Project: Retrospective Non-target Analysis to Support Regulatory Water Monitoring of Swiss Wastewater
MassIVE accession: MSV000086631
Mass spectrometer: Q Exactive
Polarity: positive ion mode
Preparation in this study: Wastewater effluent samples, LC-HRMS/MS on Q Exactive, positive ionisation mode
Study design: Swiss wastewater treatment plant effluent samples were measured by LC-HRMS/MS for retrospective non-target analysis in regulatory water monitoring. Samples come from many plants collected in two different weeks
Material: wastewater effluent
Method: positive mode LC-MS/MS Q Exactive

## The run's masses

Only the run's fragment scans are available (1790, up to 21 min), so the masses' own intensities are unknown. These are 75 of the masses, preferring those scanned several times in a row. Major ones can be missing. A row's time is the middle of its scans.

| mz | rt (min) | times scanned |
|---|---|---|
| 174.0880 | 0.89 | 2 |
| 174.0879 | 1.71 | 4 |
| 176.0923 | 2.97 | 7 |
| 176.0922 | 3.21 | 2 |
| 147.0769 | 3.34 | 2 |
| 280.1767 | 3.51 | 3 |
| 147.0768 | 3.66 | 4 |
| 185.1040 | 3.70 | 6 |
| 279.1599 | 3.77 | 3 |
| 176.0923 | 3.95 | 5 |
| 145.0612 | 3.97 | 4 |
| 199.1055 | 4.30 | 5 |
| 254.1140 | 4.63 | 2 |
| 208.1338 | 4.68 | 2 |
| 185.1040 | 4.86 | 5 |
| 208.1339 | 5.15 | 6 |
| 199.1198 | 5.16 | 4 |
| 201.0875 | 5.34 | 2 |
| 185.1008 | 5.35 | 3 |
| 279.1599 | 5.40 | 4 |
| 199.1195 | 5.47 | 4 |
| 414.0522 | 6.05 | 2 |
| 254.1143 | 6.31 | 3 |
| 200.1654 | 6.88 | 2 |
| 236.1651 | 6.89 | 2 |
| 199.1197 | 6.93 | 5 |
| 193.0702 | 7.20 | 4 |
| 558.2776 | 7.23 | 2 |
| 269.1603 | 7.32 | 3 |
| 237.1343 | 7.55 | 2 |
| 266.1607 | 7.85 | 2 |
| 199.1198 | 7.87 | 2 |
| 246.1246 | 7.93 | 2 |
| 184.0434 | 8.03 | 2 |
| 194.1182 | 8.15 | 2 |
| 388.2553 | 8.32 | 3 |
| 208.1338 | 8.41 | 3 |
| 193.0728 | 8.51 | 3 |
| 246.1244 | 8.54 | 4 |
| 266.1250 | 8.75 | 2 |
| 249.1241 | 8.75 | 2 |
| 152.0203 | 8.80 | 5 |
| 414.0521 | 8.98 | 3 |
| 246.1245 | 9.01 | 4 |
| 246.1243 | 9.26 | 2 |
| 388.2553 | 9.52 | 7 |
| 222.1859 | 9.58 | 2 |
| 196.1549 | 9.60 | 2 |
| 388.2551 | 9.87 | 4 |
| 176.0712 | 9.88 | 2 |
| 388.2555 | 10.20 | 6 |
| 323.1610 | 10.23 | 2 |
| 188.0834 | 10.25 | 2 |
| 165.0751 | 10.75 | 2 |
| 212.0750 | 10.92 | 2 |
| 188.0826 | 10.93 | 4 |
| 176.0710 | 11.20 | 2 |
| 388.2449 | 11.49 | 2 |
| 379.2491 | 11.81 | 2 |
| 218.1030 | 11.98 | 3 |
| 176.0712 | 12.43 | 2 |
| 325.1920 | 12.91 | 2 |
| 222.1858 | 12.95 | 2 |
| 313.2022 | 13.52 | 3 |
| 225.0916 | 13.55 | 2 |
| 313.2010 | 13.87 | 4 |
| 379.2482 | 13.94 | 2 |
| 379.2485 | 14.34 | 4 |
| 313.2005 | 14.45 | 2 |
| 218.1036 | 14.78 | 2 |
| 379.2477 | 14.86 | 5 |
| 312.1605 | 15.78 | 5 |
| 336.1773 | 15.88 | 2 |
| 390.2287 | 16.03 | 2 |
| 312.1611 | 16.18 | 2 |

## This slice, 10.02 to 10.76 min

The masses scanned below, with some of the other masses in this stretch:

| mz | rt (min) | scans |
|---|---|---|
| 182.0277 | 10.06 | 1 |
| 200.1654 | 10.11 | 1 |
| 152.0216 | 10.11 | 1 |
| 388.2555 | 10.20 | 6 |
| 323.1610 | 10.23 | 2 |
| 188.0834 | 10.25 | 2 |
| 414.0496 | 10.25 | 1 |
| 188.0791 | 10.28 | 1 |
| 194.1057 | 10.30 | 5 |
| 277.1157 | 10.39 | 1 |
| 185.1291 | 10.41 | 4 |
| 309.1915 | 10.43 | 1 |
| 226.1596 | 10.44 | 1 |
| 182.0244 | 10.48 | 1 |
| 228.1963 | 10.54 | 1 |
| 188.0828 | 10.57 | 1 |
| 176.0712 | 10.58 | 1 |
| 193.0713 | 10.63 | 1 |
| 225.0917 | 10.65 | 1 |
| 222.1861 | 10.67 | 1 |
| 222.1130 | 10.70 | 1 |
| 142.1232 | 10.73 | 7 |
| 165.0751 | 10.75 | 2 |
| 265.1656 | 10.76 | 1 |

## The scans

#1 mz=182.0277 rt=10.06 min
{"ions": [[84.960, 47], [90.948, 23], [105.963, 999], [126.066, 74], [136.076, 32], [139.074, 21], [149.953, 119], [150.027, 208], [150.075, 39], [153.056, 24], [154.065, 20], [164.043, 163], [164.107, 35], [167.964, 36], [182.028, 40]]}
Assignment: Probably not a sample metabolite as such: calcium adduct ion, CaC2H12N3O2S+. Estimated probability 0.58.

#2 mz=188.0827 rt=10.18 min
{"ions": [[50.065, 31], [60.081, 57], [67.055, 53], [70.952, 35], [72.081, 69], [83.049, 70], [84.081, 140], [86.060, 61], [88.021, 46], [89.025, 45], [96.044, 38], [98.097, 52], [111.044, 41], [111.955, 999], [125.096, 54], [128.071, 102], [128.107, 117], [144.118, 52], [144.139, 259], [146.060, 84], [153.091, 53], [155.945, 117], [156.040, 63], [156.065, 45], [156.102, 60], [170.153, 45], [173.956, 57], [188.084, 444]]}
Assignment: Low-mass fragments fit 146.060 C9H8NO+, 128.107 C7H14NO+, 125.096 C8H13O+, 98.097 C6H12N+, 86.060 C4H8NO+, 84.081 C5H10N+, 83.049 C5H7O+, 72.081 C4H10N+, 67.055 C5H7+, 60.081 C3H10N+.

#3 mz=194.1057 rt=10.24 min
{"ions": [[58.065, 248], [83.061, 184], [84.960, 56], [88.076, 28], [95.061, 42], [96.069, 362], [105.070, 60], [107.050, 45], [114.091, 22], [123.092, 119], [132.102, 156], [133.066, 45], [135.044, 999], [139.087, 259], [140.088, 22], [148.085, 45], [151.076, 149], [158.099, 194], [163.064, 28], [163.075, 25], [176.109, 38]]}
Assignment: Low-mass fragments fit 151.076 C9H11O2+, 139.087 C7H11N2O+, 123.092 C7H11N2+, 83.061 C4H7N2+, 58.065 C3H8N+.

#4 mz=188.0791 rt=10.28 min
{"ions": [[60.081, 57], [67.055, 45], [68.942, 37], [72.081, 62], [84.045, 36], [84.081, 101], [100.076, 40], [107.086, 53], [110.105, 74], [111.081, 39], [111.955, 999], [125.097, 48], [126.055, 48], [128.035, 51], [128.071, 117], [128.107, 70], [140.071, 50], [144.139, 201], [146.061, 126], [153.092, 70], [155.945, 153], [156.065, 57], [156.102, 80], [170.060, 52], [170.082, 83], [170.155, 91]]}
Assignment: Low-mass fragments fit 128.071 C6H10NO2+, 128.035 C5H6NO3+, 84.081 C5H10N+, 72.081 C4H10N+.

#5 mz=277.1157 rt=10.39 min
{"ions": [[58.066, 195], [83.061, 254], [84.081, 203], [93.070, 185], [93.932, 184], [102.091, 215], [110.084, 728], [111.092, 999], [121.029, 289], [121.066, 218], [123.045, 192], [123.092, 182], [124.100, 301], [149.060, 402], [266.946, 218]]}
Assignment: Low-mass fragments fit 123.092 C7H11N2+, 123.045 C7H7O2+, 111.092 C6H11N2+, 93.070 C7H9+, 84.081 C5H10N+, 83.061 C4H7N2+. Commonly read as 84.081 (lysine or pipecolate immonium), though other structures fit.

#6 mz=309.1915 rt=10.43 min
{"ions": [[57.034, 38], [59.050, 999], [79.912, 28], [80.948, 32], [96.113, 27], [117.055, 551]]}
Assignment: Best ion formula, uncertain: C14H29O7+. Estimated probability 0.62.
Assigned peaks: m/z 117.055 C5H9O3+; m/z 59.050 C3H7O+

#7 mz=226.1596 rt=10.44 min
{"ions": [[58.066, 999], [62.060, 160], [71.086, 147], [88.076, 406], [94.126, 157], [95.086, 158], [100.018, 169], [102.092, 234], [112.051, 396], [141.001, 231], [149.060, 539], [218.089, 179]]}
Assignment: Low-mass fragments fit 95.086 C7H11+, 62.060 C2H8NO+.

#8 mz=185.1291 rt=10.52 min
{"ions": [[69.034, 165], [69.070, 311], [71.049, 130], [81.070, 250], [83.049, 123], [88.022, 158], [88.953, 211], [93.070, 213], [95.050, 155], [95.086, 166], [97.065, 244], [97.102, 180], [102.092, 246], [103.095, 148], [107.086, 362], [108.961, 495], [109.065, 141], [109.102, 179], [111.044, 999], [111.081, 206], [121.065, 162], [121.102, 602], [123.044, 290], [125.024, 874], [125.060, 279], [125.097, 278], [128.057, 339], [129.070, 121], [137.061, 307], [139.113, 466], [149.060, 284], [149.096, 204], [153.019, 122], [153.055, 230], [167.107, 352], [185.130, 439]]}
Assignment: Best ion formula, uncertain: C9H17N2O2+. The call may need more than this one scan.

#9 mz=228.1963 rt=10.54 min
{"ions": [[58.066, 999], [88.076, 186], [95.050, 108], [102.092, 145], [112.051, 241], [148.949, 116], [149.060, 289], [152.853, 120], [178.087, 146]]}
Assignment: The ion is C13H26NO2+. Estimated probability 0.98.
Assigned peaks: m/z 102.092 C5H12NO+; m/z 95.050 C6H7O+; m/z 88.076 C4H10NO+; m/z 58.066 C3H8N+

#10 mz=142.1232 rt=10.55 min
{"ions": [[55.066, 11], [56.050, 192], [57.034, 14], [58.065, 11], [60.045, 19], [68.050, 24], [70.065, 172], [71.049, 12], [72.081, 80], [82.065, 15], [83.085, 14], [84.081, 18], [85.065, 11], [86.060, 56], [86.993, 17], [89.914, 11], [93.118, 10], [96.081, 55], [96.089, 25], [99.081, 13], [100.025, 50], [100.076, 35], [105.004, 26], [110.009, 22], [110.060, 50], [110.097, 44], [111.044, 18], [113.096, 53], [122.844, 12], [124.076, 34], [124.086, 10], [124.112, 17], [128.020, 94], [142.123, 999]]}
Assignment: The ion is C8H16NO+. Estimated probability 1.00.
Assigned peaks: m/z 142.123 precursor; m/z 124.112 C8H14N+ (loss of H2O); m/z 113.096 C7H13O+ (loss of CH3N); m/z 110.097 C7H12N+ (loss of CH4O); m/z 100.076 C5H10NO+ (loss of C3H6); m/z 99.081 C6H11O+ (loss of C2H5N); m/z 96.081 C6H10N+ (loss of C2H6O); m/z 86.060 C4H8NO+ (loss of C4H8); m/z 85.065 C5H9O+ (loss of C3H7N); m/z 84.081 C5H10N+ (loss of C3H6O); m/z 83.085 C6H11+ (loss of C2H5NO); m/z 82.065 C5H8N+ (loss of C3H8O); m/z 72.081 C4H10N+ (loss of C4H6O); m/z 71.049 C4H7O+ (loss of C4H9N); m/z 70.065 C4H8N+ (loss of C4H8O); m/z 68.050 C4H6N+ (loss of C4H10O); m/z 60.045 C2H6NO+ (loss of C6H10); m/z 58.065 C3H8N+ (loss of C5H8O); m/z 57.034 C3H5O+ (loss of C5H11N); m/z 56.050 C3H6N+ (loss of C5H10O)

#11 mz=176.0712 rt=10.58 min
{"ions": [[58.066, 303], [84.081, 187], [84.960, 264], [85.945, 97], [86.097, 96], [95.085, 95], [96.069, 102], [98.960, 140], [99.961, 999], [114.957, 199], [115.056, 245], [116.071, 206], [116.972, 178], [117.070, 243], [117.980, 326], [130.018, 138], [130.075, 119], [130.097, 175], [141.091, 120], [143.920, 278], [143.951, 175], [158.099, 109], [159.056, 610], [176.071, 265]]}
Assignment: Best ion formula, uncertain: C10H10NO2+. A better scan would help confirm this.

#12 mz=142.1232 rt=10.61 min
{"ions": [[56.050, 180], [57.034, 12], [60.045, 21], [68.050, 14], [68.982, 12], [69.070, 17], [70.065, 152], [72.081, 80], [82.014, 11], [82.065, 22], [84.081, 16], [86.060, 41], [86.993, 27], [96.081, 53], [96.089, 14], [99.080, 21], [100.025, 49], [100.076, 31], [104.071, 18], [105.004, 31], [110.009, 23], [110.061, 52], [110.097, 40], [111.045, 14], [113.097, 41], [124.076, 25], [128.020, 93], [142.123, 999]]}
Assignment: The ion is C8H16NO+. Estimated probability 1.00.
Assigned peaks: m/z 142.123 precursor; m/z 113.097 C7H13O+ (loss of CH3N); m/z 110.097 C7H12N+ (loss of CH4O); m/z 100.076 C5H10NO+ (loss of C3H6); m/z 99.080 C6H11O+ (loss of C2H5N); m/z 96.081 C6H10N+ (loss of C2H6O); m/z 86.060 C4H8NO+ (loss of C4H8); m/z 84.081 C5H10N+ (loss of C3H6O); m/z 82.065 C5H8N+ (loss of C3H8O); m/z 72.081 C4H10N+ (loss of C4H6O); m/z 70.065 C4H8N+ (loss of C4H8O); m/z 69.070 C5H9+ (loss of C3H7NO); m/z 68.050 C4H6N+ (loss of C4H10O); m/z 60.045 C2H6NO+ (loss of C6H10); m/z 57.034 C3H5O+ (loss of C5H11N); m/z 56.050 C3H6N+ (loss of C5H10O)

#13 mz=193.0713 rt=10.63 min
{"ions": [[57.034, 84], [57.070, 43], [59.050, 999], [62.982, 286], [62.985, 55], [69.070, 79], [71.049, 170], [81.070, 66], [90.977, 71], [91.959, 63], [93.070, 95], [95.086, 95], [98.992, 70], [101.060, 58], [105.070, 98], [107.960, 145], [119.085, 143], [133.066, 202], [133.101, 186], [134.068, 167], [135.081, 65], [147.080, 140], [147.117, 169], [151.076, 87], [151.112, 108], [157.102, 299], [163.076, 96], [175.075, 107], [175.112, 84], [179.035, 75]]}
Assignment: Ion C7H13O6+, likely [M+H]+ of C7H12O6; structure open.

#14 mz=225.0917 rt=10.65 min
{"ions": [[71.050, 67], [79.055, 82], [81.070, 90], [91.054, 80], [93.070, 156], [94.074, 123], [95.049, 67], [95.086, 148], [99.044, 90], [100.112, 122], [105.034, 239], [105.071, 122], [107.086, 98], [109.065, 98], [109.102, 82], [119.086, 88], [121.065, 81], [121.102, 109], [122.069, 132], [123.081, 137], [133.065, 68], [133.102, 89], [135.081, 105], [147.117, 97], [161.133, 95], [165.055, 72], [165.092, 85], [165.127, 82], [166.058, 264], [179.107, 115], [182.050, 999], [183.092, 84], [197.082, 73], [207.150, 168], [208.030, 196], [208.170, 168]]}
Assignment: Low-mass fragments fit 147.117 C11H15+, 119.086 C9H11+, 100.112 C6H14N+, 93.070 C7H9+, 91.054 C7H7+, 79.055 C6H7+, 71.050 C4H7O+.

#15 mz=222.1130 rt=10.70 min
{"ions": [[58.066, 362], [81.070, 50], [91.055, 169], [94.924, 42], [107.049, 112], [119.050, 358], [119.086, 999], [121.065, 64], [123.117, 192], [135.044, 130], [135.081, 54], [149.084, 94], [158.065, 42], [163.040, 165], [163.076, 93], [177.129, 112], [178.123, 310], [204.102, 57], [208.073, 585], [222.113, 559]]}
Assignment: Ion C12H16NO3+, likely [M+H]+ of C12H15NO3; structure open. Estimated probability 0.77.
Assigned peaks: m/z 222.113 precursor; m/z 178.123 C11H16NO+ (loss of CO2); m/z 163.076 C10H11O2+ (loss of C2H5NO); m/z 163.040 C9H7O3+ (loss of C3H9N); m/z 135.081 C9H11O+ (loss of C3H5NO2); m/z 135.044 C8H7O2+ (loss of C4H9NO); m/z 123.117 C9H15+ (loss of C3HNO3); m/z 121.065 C8H9O+; m/z 119.086 C9H11+; m/z 119.050 C8H7O+; m/z 107.049 C7H7O+; m/z 91.055 C7H7+; m/z 81.070 C6H9+; m/z 58.066 C3H8N+

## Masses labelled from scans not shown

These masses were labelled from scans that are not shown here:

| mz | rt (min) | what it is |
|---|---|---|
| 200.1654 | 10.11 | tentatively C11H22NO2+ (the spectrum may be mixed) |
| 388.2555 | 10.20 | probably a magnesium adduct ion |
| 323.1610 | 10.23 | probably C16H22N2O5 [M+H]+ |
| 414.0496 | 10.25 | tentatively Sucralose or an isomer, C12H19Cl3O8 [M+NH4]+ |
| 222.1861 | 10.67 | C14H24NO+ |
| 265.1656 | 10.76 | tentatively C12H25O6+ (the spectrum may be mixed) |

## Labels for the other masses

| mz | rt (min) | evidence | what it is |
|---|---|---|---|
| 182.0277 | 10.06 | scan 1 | probably a calcium adduct ion |
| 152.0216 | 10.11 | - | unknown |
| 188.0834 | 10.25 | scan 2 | unknown |
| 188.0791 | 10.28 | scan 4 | unknown |
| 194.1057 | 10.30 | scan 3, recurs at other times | unknown (perhaps background, or a peak's tail) |
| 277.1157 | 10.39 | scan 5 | unknown |
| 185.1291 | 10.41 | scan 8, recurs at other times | tentatively C9H17N2O2+ (perhaps background, or a peak's tail) |
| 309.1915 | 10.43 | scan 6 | tentatively C14H29O7+ |
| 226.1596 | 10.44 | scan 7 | unknown |
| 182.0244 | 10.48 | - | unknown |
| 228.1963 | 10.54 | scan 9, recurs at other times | C13H26NO2+ (perhaps background, or a peak's tail) |
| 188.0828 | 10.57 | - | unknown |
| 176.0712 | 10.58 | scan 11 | tentatively C10H10NO2+ |
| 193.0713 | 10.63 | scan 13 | probably C7H12O6 [M+H]+ |
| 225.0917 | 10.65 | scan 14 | unknown |
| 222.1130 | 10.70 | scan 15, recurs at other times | probably C12H15NO3 [M+H]+ (perhaps background, or a peak's tail) |
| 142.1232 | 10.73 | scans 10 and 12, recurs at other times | C8H16NO+ (perhaps background, or a peak's tail) |
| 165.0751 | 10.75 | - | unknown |